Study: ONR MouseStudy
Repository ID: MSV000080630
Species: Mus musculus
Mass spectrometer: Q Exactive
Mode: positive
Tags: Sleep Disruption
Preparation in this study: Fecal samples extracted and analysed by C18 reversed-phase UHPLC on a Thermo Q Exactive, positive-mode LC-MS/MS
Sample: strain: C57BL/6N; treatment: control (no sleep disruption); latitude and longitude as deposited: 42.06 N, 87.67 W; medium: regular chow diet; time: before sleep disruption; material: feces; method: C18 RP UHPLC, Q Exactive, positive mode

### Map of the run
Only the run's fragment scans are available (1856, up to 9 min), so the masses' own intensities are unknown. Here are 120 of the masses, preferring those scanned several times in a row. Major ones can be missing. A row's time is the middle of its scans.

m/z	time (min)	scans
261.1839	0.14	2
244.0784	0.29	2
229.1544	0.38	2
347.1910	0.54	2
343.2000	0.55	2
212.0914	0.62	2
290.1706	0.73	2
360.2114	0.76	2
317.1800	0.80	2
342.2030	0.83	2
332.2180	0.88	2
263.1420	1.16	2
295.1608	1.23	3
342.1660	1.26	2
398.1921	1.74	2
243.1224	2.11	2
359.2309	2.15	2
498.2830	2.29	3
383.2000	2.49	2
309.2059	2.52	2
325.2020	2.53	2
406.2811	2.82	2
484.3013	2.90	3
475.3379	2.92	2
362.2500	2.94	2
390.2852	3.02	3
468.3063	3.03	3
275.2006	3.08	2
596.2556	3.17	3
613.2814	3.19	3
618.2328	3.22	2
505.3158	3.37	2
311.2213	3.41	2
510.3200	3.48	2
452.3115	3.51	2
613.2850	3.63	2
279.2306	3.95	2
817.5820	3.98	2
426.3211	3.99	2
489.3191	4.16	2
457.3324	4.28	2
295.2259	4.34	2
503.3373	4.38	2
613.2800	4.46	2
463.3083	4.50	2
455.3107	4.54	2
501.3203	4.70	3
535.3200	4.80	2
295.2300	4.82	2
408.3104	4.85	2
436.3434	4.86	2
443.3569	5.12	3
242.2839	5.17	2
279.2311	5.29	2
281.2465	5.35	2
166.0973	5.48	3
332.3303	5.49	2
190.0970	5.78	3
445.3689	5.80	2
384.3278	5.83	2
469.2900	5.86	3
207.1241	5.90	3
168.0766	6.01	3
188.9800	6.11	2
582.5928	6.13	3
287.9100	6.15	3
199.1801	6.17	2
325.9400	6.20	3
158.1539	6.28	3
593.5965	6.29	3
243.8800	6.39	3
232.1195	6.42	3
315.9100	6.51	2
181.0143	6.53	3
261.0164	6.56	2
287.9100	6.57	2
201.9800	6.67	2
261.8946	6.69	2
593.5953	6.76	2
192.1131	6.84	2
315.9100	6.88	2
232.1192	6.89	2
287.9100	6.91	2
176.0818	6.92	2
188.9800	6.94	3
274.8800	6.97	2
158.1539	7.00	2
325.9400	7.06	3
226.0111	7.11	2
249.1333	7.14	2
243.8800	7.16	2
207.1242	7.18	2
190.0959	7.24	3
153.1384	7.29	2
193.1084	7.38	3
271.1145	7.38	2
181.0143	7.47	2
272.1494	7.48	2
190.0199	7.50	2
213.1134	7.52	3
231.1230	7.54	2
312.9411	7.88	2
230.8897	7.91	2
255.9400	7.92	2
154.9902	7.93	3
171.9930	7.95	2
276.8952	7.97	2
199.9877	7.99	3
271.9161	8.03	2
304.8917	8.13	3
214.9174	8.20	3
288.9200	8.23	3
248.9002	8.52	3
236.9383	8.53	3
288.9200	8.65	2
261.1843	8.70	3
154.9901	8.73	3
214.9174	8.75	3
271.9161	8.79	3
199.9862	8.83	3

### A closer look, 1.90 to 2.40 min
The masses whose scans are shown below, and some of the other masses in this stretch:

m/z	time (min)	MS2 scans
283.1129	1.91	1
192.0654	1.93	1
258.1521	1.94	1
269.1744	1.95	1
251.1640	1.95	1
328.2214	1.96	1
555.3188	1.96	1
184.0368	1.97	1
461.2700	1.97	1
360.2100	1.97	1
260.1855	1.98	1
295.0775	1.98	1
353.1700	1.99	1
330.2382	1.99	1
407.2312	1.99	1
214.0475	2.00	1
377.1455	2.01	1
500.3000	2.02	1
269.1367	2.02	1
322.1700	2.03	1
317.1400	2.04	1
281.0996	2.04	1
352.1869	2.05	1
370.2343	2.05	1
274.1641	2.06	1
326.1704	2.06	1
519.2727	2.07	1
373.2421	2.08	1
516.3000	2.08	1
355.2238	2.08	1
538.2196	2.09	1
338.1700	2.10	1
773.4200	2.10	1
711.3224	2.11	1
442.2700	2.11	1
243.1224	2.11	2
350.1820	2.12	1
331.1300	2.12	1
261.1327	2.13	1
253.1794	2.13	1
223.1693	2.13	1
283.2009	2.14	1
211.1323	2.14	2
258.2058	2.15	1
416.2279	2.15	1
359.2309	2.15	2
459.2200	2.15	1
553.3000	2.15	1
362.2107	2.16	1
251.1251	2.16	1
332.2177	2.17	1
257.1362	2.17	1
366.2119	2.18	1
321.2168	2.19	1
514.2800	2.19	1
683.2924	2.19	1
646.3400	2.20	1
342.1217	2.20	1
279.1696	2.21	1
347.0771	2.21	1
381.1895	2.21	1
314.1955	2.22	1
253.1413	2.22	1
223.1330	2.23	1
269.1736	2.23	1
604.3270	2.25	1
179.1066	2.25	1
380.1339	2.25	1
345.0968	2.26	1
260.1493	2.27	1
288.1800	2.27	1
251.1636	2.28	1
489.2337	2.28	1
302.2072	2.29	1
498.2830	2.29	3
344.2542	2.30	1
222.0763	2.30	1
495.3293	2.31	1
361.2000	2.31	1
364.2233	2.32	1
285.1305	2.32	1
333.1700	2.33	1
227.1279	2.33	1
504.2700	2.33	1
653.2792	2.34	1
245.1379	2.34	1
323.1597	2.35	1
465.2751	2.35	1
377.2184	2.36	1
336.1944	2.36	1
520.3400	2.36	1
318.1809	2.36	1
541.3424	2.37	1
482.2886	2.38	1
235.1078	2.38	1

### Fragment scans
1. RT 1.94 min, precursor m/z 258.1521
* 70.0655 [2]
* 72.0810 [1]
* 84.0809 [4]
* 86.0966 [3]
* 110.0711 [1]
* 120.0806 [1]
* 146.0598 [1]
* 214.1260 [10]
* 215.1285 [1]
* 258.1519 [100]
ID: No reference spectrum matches. Tentative formulas, best first: C13H24NO2S+ 0.44. By mass alone: 86.0966 C5H12N+, 84.0809 C5H10N+, 72.0810 C4H10N+, 70.0655 C4H8N+.

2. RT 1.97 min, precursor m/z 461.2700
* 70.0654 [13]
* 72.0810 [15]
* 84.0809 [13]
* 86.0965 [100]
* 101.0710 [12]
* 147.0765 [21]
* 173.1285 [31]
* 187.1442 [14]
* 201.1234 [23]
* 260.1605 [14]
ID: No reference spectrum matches. Formula: undetermined. By mass alone: 101.0710 C4H9N2O+, 86.0965 C5H12N+, 84.0809 C5H10N+, 72.0810 C4H10N+, 70.0654 C4H8N+.

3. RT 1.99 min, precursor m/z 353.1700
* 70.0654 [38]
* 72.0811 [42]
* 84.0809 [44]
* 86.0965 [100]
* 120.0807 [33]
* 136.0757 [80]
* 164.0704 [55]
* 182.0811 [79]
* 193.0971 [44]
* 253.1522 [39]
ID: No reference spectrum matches. Tentative formulas, best first: C17H25N2O6+ 0.77. If right, neutral C17H24N2O6, [M+H]+. Under C17H25N2O6+: assigned product ions: 193.0971 C10H13N2O2+, 182.0811 C9H12NO3+, 164.0704 C9H10NO2+, 136.0757 C8H10NO+, 120.0807 C8H10N+, 86.0965 C5H12N+, 84.0809 C5H10N+, 72.0811 C4H10N+, 70.0654 C4H8N+.

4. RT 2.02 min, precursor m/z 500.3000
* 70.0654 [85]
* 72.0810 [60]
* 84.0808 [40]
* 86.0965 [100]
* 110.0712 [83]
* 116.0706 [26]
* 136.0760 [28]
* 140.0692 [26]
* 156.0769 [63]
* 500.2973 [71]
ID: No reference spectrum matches. Formula: undetermined. By mass alone: 116.0706 C5H10NO2+, 86.0965 C5H12N+, 84.0808 C5H10N+, 72.0810 C4H10N+, 70.0654 C4H8N+.

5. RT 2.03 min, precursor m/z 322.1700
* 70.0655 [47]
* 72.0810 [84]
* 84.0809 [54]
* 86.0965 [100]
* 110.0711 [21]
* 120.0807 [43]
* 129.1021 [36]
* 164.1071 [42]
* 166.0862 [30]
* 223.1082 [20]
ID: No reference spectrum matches. Formula: undetermined. By mass alone: 120.0807 C8H10N+, 86.0965 C5H12N+, 84.0809 C5H10N+, 72.0810 C4H10N+, 70.0655 C4H8N+.

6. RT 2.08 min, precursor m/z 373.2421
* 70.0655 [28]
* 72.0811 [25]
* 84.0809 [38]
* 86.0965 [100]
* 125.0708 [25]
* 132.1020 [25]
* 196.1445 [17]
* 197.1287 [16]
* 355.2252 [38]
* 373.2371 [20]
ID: Best ion formula, uncertain: C17H33N4O5+. The call may need more than this one scan. Confidence 0.56.
Peak formulas, by exact mass: 197.1287 C10H17N2O2+; 196.1445 C10H18N3O+; 132.1020 C6H14NO2+; 125.0708 C6H9N2O+; 86.0965 C5H12N+; 84.0809 C5H10N+; 72.0811 C4H10N+; 70.0655 C4H8N+

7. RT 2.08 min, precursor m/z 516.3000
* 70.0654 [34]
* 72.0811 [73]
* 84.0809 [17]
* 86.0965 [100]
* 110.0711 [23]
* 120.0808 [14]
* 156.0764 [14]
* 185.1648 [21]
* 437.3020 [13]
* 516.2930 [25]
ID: Likely formula C23H41N5O8 ([M+H]+, ion C23H42N5O8+). Confidence 0.85.
Peak formulas, by exact mass: 437.3020 C22H39N5O4+•; 185.1648 C10H21N2O+; 156.0764 C6H10N3O2+; 120.0808 C8H10N+; 110.0711 C5H8N3+; 86.0965 C5H12N+; 84.0809 C5H10N+; 72.0811 C4H10N+; 70.0654 C4H8N+

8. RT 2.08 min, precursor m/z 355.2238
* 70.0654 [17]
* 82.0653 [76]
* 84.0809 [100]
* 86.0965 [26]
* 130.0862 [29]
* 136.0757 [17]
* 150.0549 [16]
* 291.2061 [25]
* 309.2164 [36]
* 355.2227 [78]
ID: Likely formula C18H30N2O5 ([M+H]+, ion C18H31N2O5+). Confidence 0.76.
Peak formulas, by exact mass: 355.2227 C18H31N2O5+ precursor; 309.2164 C17H29N2O3+; 291.2061 C17H27N2O2+; 150.0549 C8H8NO2+; 136.0757 C8H10NO+; 130.0862 C6H12NO2+; 86.0965 C5H12N+; 84.0809 C5H10N+; 82.0653 C5H8N+; 70.0654 C4H8N+

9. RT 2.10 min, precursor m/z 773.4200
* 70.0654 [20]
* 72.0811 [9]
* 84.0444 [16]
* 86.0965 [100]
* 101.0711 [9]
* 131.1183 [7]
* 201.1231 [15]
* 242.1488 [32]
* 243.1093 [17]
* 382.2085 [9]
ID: Best ion formula, uncertain: C32H57N10O12+. Confidence 0.70.
Peak formulas, by exact mass: 201.1231 C9H17N2O3+; 131.1183 C6H15N2O+; 101.0711 C4H9N2O+; 86.0965 C5H12N+; 84.0444 C4H6NO+; 72.0811 C4H10N+; 70.0654 C4H8N+

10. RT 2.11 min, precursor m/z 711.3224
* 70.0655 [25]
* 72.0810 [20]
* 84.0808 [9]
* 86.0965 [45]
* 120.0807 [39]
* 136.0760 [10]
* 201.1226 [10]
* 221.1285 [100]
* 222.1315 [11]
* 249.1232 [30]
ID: Likely formula C31H46N6O13 ([M+H]+, ion C31H47N6O13+). Confidence 0.88. Class: Carboxylic acids and derivatives. This scan alone may not settle the call.
Peak formulas, by exact mass: 249.1232 C13H17N2O3+; 221.1285 C12H17N2O2+; 201.1226 C9H17N2O3+; 136.0760 C8H10NO+; 120.0807 C8H10N+; 86.0965 C5H12N+; 84.0808 C5H10N+; 72.0810 C4H10N+; 70.0655 C4H8N+

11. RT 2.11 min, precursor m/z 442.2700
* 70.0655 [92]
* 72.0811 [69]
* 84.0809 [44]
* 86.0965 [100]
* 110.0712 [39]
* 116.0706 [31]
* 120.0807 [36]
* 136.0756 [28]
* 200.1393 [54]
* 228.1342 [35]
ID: Likely formula C25H35N3O4 ([M+H]+, ion C25H36N3O4+). This scan alone may not settle the call. Confidence 0.72.
Possible structures for C25H35N3O4 [M+H]+ (probability): NCCCCN(CCCNC(=O)CCc1ccc(O)cc1)C(=O)CCc1ccc(O)cc1 (in silico): 0.12; none of these: 0.88
Peak formulas, by exact mass: 228.1342 C10H18N3O3+; 200.1393 C9H18N3O2+; 136.0756 C8H10NO+; 120.0807 C8H10N+; 116.0706 C5H10NO2+; 110.0712 C5H8N3+; 86.0965 C5H12N+; 84.0809 C5H10N+; 72.0811 C4H10N+; 70.0655 C4H8N+

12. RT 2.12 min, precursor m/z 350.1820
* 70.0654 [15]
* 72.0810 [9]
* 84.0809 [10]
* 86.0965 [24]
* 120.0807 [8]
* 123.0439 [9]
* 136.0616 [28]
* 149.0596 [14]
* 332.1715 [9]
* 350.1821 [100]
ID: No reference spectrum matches. Formula: undetermined. Neutral losses: H2O to 332.1715. By mass alone: 120.0807 C8H10N+, 86.0965 C5H12N+, 84.0809 C5H10N+, 72.0810 C4H10N+, 70.0654 C4H8N+.

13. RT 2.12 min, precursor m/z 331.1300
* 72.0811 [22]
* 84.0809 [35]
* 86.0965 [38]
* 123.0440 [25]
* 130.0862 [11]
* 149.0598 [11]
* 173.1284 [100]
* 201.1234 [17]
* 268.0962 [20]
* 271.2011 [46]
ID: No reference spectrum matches. Formula: undetermined. By mass alone: 86.0965 C5H12N+, 84.0809 C5H10N+, 72.0811 C4H10N+.

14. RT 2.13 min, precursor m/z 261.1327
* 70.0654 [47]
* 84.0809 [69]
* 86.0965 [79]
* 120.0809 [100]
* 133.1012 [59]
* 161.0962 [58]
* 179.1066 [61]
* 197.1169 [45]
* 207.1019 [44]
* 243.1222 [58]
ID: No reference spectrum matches. Formula: undetermined. Neutral losses: H2O to 243.1222, 3 H2O to 207.1019, CH2O2 + H2O to 197.1169. By mass alone: 133.1012 C10H13+, 120.0809 C8H10N+, 86.0965 C5H12N+, 84.0809 C5H10N+, 70.0654 C4H8N+.

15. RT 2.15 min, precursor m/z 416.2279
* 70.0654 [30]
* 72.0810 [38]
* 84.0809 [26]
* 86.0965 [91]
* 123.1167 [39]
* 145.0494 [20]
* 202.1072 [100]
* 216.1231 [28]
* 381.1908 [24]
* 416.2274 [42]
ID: [M+H]+ of C21H29N5O4; a weak lead is CC(C)CC(NC(=O)C(N)Cc1cnc[nH]1)C(=O)NC(Cc1ccccc1)C(=O)O or something close to it. This scan alone may not settle the call. Confidence 0.50.
Peak formulas, by exact mass: 416.2274 C21H30N5O4+ precursor; 381.1908 C21H25N4O3+; 202.1072 C9H16NO4+; 145.0494 C6H9O4+; 123.1167 C9H15+; 86.0965 C5H12N+; 84.0809 C5H10N+; 72.0810 C4H10N+; 70.0654 C4H8N+

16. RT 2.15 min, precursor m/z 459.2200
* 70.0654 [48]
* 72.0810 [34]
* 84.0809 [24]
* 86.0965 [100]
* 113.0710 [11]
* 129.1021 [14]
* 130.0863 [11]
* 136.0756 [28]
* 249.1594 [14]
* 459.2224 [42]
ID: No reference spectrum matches. Formula: undetermined. By mass alone: 113.0710 C5H9N2O+, 86.0965 C5H12N+, 84.0809 C5H10N+, 72.0810 C4H10N+, 70.0654 C4H8N+.

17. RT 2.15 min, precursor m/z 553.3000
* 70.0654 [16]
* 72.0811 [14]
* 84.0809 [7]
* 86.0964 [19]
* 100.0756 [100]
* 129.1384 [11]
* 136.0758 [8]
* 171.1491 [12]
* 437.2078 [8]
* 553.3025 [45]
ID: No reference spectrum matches. Formula: undetermined. By mass alone: 129.1384 C7H17N2+, 86.0964 C5H12N+, 84.0809 C5H10N+, 72.0811 C4H10N+, 70.0654 C4H8N+.

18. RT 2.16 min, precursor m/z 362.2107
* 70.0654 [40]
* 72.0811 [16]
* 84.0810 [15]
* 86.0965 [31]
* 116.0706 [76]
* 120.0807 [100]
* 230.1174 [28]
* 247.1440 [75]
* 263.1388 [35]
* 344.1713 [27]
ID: Likely formula C16H31N3O4S ([M+H]+, ion C16H32N3O4S+). This scan alone may not settle the call. Confidence 0.89.
Peak formulas, by exact mass: 247.1440 C14H19N2O2+; 120.0807 C8H10N+; 116.0706 C5H10NO2+; 86.0965 C5H12N+; 84.0810 C5H10N+; 72.0811 C4H10N+; 70.0654 C4H8N+

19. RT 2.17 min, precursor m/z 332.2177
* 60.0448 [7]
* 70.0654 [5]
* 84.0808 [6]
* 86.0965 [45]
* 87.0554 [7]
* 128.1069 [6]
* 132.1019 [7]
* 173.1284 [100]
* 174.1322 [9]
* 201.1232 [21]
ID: Likely formula C15H29N3O5 ([M+H]+, ion C15H30N3O5+). Confidence 0.97. Class: Carboxylic acids and derivatives.
Possible structures for C15H29N3O5 [M+H]+ (probability): Ser-Ile-Ile, CCC(C)C(NC(=O)C(NC(=O)C(N)CO)C(C)CC)C(=O)O: 0.16; Ser-Ile-Leu, CCC(C)C(NC(=O)C(N)CO)C(=O)NC(CC(C)C)C(=O)O: 0.10; Ser-Leu-Leu, CC(C)CC(NC(=O)C(CC(C)C)NC(=O)C(N)CO)C(=O)O: 0.04; Ser-Leu-Ile, CCC(C)C(NC(=O)C(CC(C)C)NC(=O)C(N)CO)C(=O)O: 0.04; none of these: 0.66
Peak formulas, by exact mass: 201.1232 C9H17N2O3+; 173.1284 C8H17N2O2+; 132.1019 C6H14NO2+; 128.1069 C7H14NO+; 87.0554 C3H7N2O+; 86.0965 C5H12N+; 84.0808 C5H10N+; 70.0654 C4H8N+; 60.0448 C2H6NO+

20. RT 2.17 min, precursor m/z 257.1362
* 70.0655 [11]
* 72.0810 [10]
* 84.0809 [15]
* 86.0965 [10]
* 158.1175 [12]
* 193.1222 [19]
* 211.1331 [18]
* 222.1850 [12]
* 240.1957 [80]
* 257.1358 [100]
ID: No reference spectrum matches. Formula: undetermined. By mass alone: 86.0965 C5H12N+, 84.0809 C5H10N+, 72.0810 C4H10N+, 70.0655 C4H8N+.

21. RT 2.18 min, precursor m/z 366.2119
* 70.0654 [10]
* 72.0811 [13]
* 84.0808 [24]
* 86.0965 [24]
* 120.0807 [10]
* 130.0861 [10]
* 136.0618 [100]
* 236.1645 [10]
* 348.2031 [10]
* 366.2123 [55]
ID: Likely formula C17H27N5O4 ([M+H]+, ion C17H28N5O4+). Confidence 0.74.
Peak formulas, by exact mass: 366.2123 C17H28N5O4+ precursor; 348.2031 C17H26N5O3+; 236.1645 C14H22NO2+; 136.0618 C5H6N5+; 130.0861 C6H12NO2+; 120.0807 C8H10N+; 86.0965 C5H12N+; 84.0808 C5H10N+; 72.0811 C4H10N+; 70.0654 C4H8N+

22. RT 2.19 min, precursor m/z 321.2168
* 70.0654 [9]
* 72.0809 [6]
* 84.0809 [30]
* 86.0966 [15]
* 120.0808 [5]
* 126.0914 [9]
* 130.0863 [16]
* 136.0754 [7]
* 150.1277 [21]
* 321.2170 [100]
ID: Likely formula C18H28N2O3 ([M+H]+, ion C18H29N2O3+). Confidence 0.71.
Peak formulas, by exact mass: 321.2170 C18H29N2O3+ precursor; 150.1277 C10H16N+; 136.0754 C8H10NO+; 130.0863 C6H12NO2+; 126.0914 C7H12NO+; 120.0808 C8H10N+; 86.0966 C5H12N+; 84.0809 C5H10N+; 72.0809 C4H10N+; 70.0654 C4H8N+

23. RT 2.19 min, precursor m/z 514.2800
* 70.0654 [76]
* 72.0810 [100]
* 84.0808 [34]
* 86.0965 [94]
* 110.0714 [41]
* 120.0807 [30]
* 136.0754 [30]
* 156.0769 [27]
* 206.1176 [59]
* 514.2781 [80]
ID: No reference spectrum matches. Formula: undetermined. By mass alone: 120.0807 C8H10N+, 86.0965 C5H12N+, 84.0808 C5H10N+, 72.0810 C4H10N+, 70.0654 C4H8N+.

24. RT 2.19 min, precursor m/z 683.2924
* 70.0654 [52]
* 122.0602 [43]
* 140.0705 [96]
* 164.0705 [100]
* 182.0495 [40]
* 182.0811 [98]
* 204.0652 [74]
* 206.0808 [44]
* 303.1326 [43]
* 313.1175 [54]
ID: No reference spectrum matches. Formula: undetermined. By mass alone: 70.0654 C4H8N+.

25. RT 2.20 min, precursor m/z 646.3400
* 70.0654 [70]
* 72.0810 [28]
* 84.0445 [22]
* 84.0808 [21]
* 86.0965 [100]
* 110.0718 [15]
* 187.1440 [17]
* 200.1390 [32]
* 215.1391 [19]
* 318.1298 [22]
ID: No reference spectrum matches. Formula: undetermined. By mass alone: 86.0965 C5H12N+, 84.0808 C5H10N+, 84.0445 C4H6NO+, 72.0810 C4H10N+, 70.0654 C4H8N+.

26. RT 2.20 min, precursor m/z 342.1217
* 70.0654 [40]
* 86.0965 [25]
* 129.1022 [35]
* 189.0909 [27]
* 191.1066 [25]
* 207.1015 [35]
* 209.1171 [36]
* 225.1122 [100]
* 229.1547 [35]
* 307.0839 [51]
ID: Best ion formula, uncertain: C12H24NO8S+. Some main peaks are unassigned, so the spectrum may be mixed.

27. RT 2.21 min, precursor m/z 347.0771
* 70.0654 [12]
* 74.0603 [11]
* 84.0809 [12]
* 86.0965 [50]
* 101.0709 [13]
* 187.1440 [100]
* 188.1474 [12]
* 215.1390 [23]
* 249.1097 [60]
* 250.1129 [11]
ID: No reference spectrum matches. Formula: undetermined. By mass alone: 101.0709 C4H9N2O+, 86.0965 C5H12N+, 84.0809 C5H10N+, 74.0603 C3H8NO+, 70.0654 C4H8N+.

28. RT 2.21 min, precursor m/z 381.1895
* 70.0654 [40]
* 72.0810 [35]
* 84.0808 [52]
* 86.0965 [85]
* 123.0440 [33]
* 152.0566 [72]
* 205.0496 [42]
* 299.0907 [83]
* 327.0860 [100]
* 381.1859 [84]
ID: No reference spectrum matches. Formula: undetermined. By mass alone: 86.0965 C5H12N+, 84.0808 C5H10N+, 72.0810 C4H10N+, 70.0654 C4H8N+.

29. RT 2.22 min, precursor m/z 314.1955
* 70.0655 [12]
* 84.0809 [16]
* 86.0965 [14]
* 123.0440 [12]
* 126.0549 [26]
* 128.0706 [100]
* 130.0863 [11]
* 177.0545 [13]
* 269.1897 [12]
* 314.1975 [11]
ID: Composition C16H28NO5+; not identified further. This scan alone may not settle the call. Confidence 0.96.
Peak formulas, by exact mass: 314.1975 C16H28NO5+ precursor; 130.0863 C6H12NO2+; 128.0706 C6H10NO2+; 126.0549 C6H8NO2+; 123.0440 C7H7O2+; 86.0965 C5H12N+; 84.0809 C5H10N+; 70.0655 C4H8N+

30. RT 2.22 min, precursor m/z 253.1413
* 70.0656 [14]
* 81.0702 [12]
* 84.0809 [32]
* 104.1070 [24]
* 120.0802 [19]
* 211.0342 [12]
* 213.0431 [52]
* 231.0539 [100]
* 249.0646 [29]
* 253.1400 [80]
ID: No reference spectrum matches. Formula: undetermined. By mass alone: 120.0802 C8H10N+, 104.1070 C5H14NO+, 84.0809 C5H10N+, 81.0702 C6H9+, 70.0656 C4H8N+.

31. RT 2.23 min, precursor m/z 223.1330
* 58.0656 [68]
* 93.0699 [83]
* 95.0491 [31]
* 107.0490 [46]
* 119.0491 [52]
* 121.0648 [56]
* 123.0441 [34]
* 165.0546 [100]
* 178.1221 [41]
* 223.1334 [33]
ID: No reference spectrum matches. Formula: undetermined. By mass alone: 93.0699 C7H9+, 58.0656 C3H8N+.

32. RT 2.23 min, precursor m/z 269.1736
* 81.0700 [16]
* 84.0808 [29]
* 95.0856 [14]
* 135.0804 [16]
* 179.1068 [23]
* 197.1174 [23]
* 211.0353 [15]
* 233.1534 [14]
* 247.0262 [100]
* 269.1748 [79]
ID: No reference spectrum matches. Formula: undetermined. Neutral losses: 2 H2O to 233.1534. By mass alone: 95.0856 C7H11+, 84.0808 C5H10N+, 81.0700 C6H9+.

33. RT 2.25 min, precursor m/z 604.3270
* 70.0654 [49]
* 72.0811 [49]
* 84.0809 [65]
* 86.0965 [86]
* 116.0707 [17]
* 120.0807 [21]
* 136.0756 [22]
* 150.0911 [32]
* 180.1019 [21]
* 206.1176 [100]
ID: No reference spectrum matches. Formula: undetermined. By mass alone: 120.0807 C8H10N+, 116.0707 C5H10NO2+, 86.0965 C5H12N+, 84.0809 C5H10N+, 72.0811 C4H10N+, 70.0654 C4H8N+.

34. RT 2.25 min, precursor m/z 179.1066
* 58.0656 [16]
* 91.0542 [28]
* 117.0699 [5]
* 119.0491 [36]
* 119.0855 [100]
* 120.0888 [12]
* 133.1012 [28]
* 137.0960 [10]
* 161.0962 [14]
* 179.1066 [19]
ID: Likely formula C11H14O2 ([M+H]+, ion C11H15O2+). Confidence 0.76.
Peak formulas, by exact mass: 179.1066 C11H15O2+ precursor; 161.0962 C11H13O+; 137.0960 C9H13O+; 133.1012 C10H13+; 119.0855 C9H11+; 119.0491 C8H7O+; 117.0699 C9H9+; 91.0542 C7H7+

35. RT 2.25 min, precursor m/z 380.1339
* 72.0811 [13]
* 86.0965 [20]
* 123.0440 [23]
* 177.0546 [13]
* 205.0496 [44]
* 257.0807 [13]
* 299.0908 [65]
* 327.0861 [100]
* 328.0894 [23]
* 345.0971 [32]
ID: Composition C18H22NO8+; not identified further. Confidence 0.97.
Peak formulas, by exact mass: 345.0971 C18H17O7+; 327.0861 C18H15O6+; 299.0908 C17H15O5+; 257.0807 C15H13O4+; 205.0496 C11H9O4+; 177.0546 C10H9O3+; 123.0440 C7H7O2+

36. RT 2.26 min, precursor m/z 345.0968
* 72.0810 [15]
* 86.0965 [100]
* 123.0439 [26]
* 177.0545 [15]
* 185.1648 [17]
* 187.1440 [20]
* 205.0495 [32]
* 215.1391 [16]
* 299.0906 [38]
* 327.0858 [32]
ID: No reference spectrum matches. Formula: undetermined. Neutral losses: H2O to 327.0858, CH2O2 to 299.0906. By mass alone: 86.0965 C5H12N+, 72.0810 C4H10N+.

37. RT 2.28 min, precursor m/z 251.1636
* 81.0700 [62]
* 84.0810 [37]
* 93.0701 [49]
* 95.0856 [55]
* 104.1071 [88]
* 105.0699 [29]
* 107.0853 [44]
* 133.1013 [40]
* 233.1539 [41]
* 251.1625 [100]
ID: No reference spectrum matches. Formula: undetermined. Neutral losses: H2O to 233.1539. By mass alone: 133.1013 C10H13+, 107.0853 C8H11+, 105.0699 C8H9+, 104.1071 C5H14NO+, 95.0856 C7H11+, 93.0701 C7H9+, 84.0810 C5H10N+, 81.0700 C6H9+.

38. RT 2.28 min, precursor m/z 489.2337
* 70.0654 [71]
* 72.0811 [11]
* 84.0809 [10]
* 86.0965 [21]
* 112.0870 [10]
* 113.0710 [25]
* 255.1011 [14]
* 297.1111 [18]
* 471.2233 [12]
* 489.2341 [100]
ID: Likely formula C24H32N4O7 ([M+H]+, ion C24H33N4O7+). This scan alone may not settle the call. Confidence 0.76.
Peak formulas, by exact mass: 489.2341 C24H33N4O7+ precursor; 471.2233 C24H31N4O6+; 297.1111 C18H17O4+; 255.1011 C16H15O3+; 113.0710 C5H9N2O+; 112.0870 C5H10N3+; 86.0965 C5H12N+; 84.0809 C5H10N+; 72.0811 C4H10N+; 70.0654 C4H8N+

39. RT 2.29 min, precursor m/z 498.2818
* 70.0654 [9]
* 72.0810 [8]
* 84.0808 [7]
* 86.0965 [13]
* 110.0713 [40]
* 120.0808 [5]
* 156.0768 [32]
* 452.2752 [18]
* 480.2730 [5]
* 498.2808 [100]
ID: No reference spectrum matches. Tentative formulas, best first: C24H40N3O8+ 0.53. If right, neutral C24H39N3O8, [M+H]+. Under C24H40N3O8+: assigned product ions: 480.2730 C24H38N3O7+, 452.2752 C23H38N3O6+, 156.0768 C6H10N3O2+, 120.0808 C8H10N+, 110.0713 C5H8N3+, 86.0965 C5H12N+, 84.0808 C5H10N+, 72.0810 C4H10N+, 70.0654 C4H8N+. Neutral losses: H2O to 480.2730, CH2O2 to 452.2752.

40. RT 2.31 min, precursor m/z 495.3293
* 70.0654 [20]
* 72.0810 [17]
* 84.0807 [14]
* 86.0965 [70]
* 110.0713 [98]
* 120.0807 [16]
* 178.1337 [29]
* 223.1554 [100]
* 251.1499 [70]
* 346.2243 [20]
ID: Likely formula C24H42N6O5 ([M+H]+, ion C24H43N6O5+). Confidence 0.86.
Peak formulas, by exact mass: 346.2243 C18H28N5O2+; 251.1499 C12H19N4O2+; 178.1337 C10H16N3+; 120.0807 C8H10N+; 110.0713 C5H8N3+; 86.0965 C5H12N+; 84.0807 C5H10N+; 72.0810 C4H10N+; 70.0654 C4H8N+

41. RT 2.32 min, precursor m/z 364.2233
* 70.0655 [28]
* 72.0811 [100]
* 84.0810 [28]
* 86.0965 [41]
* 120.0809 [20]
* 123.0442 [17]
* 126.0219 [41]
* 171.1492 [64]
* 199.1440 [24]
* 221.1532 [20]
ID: Likely formula C19H29N3O4 ([M+H]+, ion C19H30N3O4+). Confidence 0.98. Class: Polypeptides.
Peak formulas, by exact mass: 221.1532 C14H21O2+; 199.1440 C10H19N2O2+; 171.1492 C9H19N2O+; 123.0442 C7H7O2+; 120.0809 C8H10N+; 86.0965 C5H12N+; 84.0810 C5H10N+; 72.0811 C4H10N+; 70.0655 C4H8N+

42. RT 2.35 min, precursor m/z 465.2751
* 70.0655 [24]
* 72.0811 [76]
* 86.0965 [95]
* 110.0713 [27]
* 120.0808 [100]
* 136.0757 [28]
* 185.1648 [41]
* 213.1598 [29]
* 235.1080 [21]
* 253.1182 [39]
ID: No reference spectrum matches. Tentative formulas, best first: C28H37N2O4+ 0.37. By mass alone: 120.0808 C8H10N+, 86.0965 C5H12N+, 72.0811 C4H10N+, 70.0655 C4H8N+.

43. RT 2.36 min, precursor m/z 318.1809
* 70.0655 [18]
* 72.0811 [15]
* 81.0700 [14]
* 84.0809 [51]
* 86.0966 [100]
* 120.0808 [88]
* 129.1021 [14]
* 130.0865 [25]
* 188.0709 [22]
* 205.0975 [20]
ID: Likely formula C17H23N3O3 ([M+H]+, ion C17H24N3O3+). Confidence 0.83.
Possible structures for C17H25N3O4 [M+H-H2O]+ (probability): Leu-Gly-Phe, CC(C)CC(N)C(=O)NCC(=O)NC(Cc1ccccc1)C(=O)O: 0.13; Gly-Leu-Phe, CC(C)CC(NC(=O)CN)C(=O)NC(Cc1ccccc1)C(=O)O: 0.07; none of these: 0.80
Peak formulas, by exact mass: 205.0975 C11H13N2O2+; 188.0709 C11H10NO2+; 130.0865 C6H12NO2+; 129.1021 C6H13N2O+; 120.0808 C8H10N+; 86.0966 C5H12N+; 84.0809 C5H10N+; 81.0700 C6H9+; 72.0811 C4H10N+; 70.0655 C4H8N+

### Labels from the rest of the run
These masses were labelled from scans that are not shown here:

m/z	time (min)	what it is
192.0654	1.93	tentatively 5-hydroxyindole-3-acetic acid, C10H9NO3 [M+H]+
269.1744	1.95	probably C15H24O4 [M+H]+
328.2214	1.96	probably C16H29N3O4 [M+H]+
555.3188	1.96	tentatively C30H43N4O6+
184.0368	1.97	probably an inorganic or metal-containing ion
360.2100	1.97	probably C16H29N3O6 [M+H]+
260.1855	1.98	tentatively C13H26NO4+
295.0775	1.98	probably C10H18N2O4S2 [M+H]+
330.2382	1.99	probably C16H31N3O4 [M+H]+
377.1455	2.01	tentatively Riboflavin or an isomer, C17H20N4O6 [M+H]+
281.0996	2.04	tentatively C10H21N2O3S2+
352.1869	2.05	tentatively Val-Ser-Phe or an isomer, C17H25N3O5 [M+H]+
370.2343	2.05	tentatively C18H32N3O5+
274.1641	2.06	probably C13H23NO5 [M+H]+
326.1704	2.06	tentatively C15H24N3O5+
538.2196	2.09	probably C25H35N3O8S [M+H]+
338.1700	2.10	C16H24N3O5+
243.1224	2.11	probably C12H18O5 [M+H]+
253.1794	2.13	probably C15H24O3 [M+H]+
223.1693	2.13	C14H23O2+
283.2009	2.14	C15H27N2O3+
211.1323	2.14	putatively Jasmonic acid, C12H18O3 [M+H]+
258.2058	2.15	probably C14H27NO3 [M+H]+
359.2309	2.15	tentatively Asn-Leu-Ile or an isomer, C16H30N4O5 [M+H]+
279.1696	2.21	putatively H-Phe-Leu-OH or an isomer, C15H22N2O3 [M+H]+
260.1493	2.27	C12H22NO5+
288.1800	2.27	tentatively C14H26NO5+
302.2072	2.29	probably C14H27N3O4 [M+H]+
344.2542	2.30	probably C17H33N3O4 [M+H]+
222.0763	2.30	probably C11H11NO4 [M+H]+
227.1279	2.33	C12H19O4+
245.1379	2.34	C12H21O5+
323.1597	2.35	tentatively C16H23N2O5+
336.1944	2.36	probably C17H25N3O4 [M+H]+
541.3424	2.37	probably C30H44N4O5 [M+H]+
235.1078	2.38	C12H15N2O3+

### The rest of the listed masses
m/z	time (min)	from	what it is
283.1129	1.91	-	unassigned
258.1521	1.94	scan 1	unassigned
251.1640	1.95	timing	probably [M+H-H2O]+ of the molecule that gives 269.1744 (C15H24O4)
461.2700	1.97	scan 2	unassigned
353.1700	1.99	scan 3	unassigned
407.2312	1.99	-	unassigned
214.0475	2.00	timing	probably [M+Na]+ of the molecule that gives 192.0654 (tentatively 5-hydroxyindole-3-acetic acid)
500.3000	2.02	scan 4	unassigned
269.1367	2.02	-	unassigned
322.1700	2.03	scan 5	unassigned
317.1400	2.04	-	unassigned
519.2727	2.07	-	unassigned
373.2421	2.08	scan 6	tentatively C17H33N4O5+
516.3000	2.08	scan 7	probably C23H41N5O8 [M+H]+
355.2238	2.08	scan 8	probably C18H30N2O5 [M+H]+
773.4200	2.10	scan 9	tentatively C32H57N10O12+
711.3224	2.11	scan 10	probably C31H46N6O13 [M+H]+
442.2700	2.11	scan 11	probably C25H35N3O4 [M+H]+
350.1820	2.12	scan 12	unassigned
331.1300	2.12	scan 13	unassigned
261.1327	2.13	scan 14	unassigned
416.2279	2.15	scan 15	tentatively CC(C)CC(NC(=O)C(N)Cc1cnc[nH]1)C(=O)NC(Cc1ccccc1)C(=O)O or an isomer, C21H29N5O4 [M+H]+
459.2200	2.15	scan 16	unassigned
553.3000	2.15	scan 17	unassigned
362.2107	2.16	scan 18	probably C16H31N3O4S [M+H]+
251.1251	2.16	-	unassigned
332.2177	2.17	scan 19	probably C15H29N3O5 [M+H]+
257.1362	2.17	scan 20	unassigned
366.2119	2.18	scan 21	probably C17H27N5O4 [M+H]+
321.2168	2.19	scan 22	probably C18H28N2O3 [M+H]+
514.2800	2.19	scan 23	unassigned
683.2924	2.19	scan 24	unassigned
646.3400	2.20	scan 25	unassigned
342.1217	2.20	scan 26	tentatively C12H24NO8S+ (the spectrum may be mixed)
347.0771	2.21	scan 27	unassigned
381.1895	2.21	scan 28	unassigned
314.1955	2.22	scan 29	probably C16H28NO5+
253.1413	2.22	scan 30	unassigned
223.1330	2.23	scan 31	unassigned
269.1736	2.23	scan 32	unassigned
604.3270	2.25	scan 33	unassigned
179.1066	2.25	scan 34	probably C11H14O2 [M+H]+
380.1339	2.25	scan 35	C18H22NO8+
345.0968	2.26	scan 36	unassigned
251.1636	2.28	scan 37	unassigned
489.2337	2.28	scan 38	probably C24H32N4O7 [M+H]+
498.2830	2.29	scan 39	unassigned
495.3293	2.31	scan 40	probably C24H42N6O5 [M+H]+
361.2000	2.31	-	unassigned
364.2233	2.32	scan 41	probably C19H29N3O4 [M+H]+
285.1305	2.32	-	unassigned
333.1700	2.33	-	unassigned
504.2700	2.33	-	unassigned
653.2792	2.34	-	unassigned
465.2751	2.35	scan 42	unassigned
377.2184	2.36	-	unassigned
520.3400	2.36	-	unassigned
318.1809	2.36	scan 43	probably C17H23N3O3 [M+H]+
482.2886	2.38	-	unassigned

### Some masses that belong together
- At 1.93 min, 2 masses probably come from one molecule, tentatively 5-hydroxyindole-3-acetic acid (C10H9NO3): 192.0654 [M+H]+ and 214.0475 [M+Na]+.
- At 1.95 min, 2 masses probably come from one molecule, C15H24O4: 269.1744 [M+H]+ and 251.1640 [M+H-H2O]+.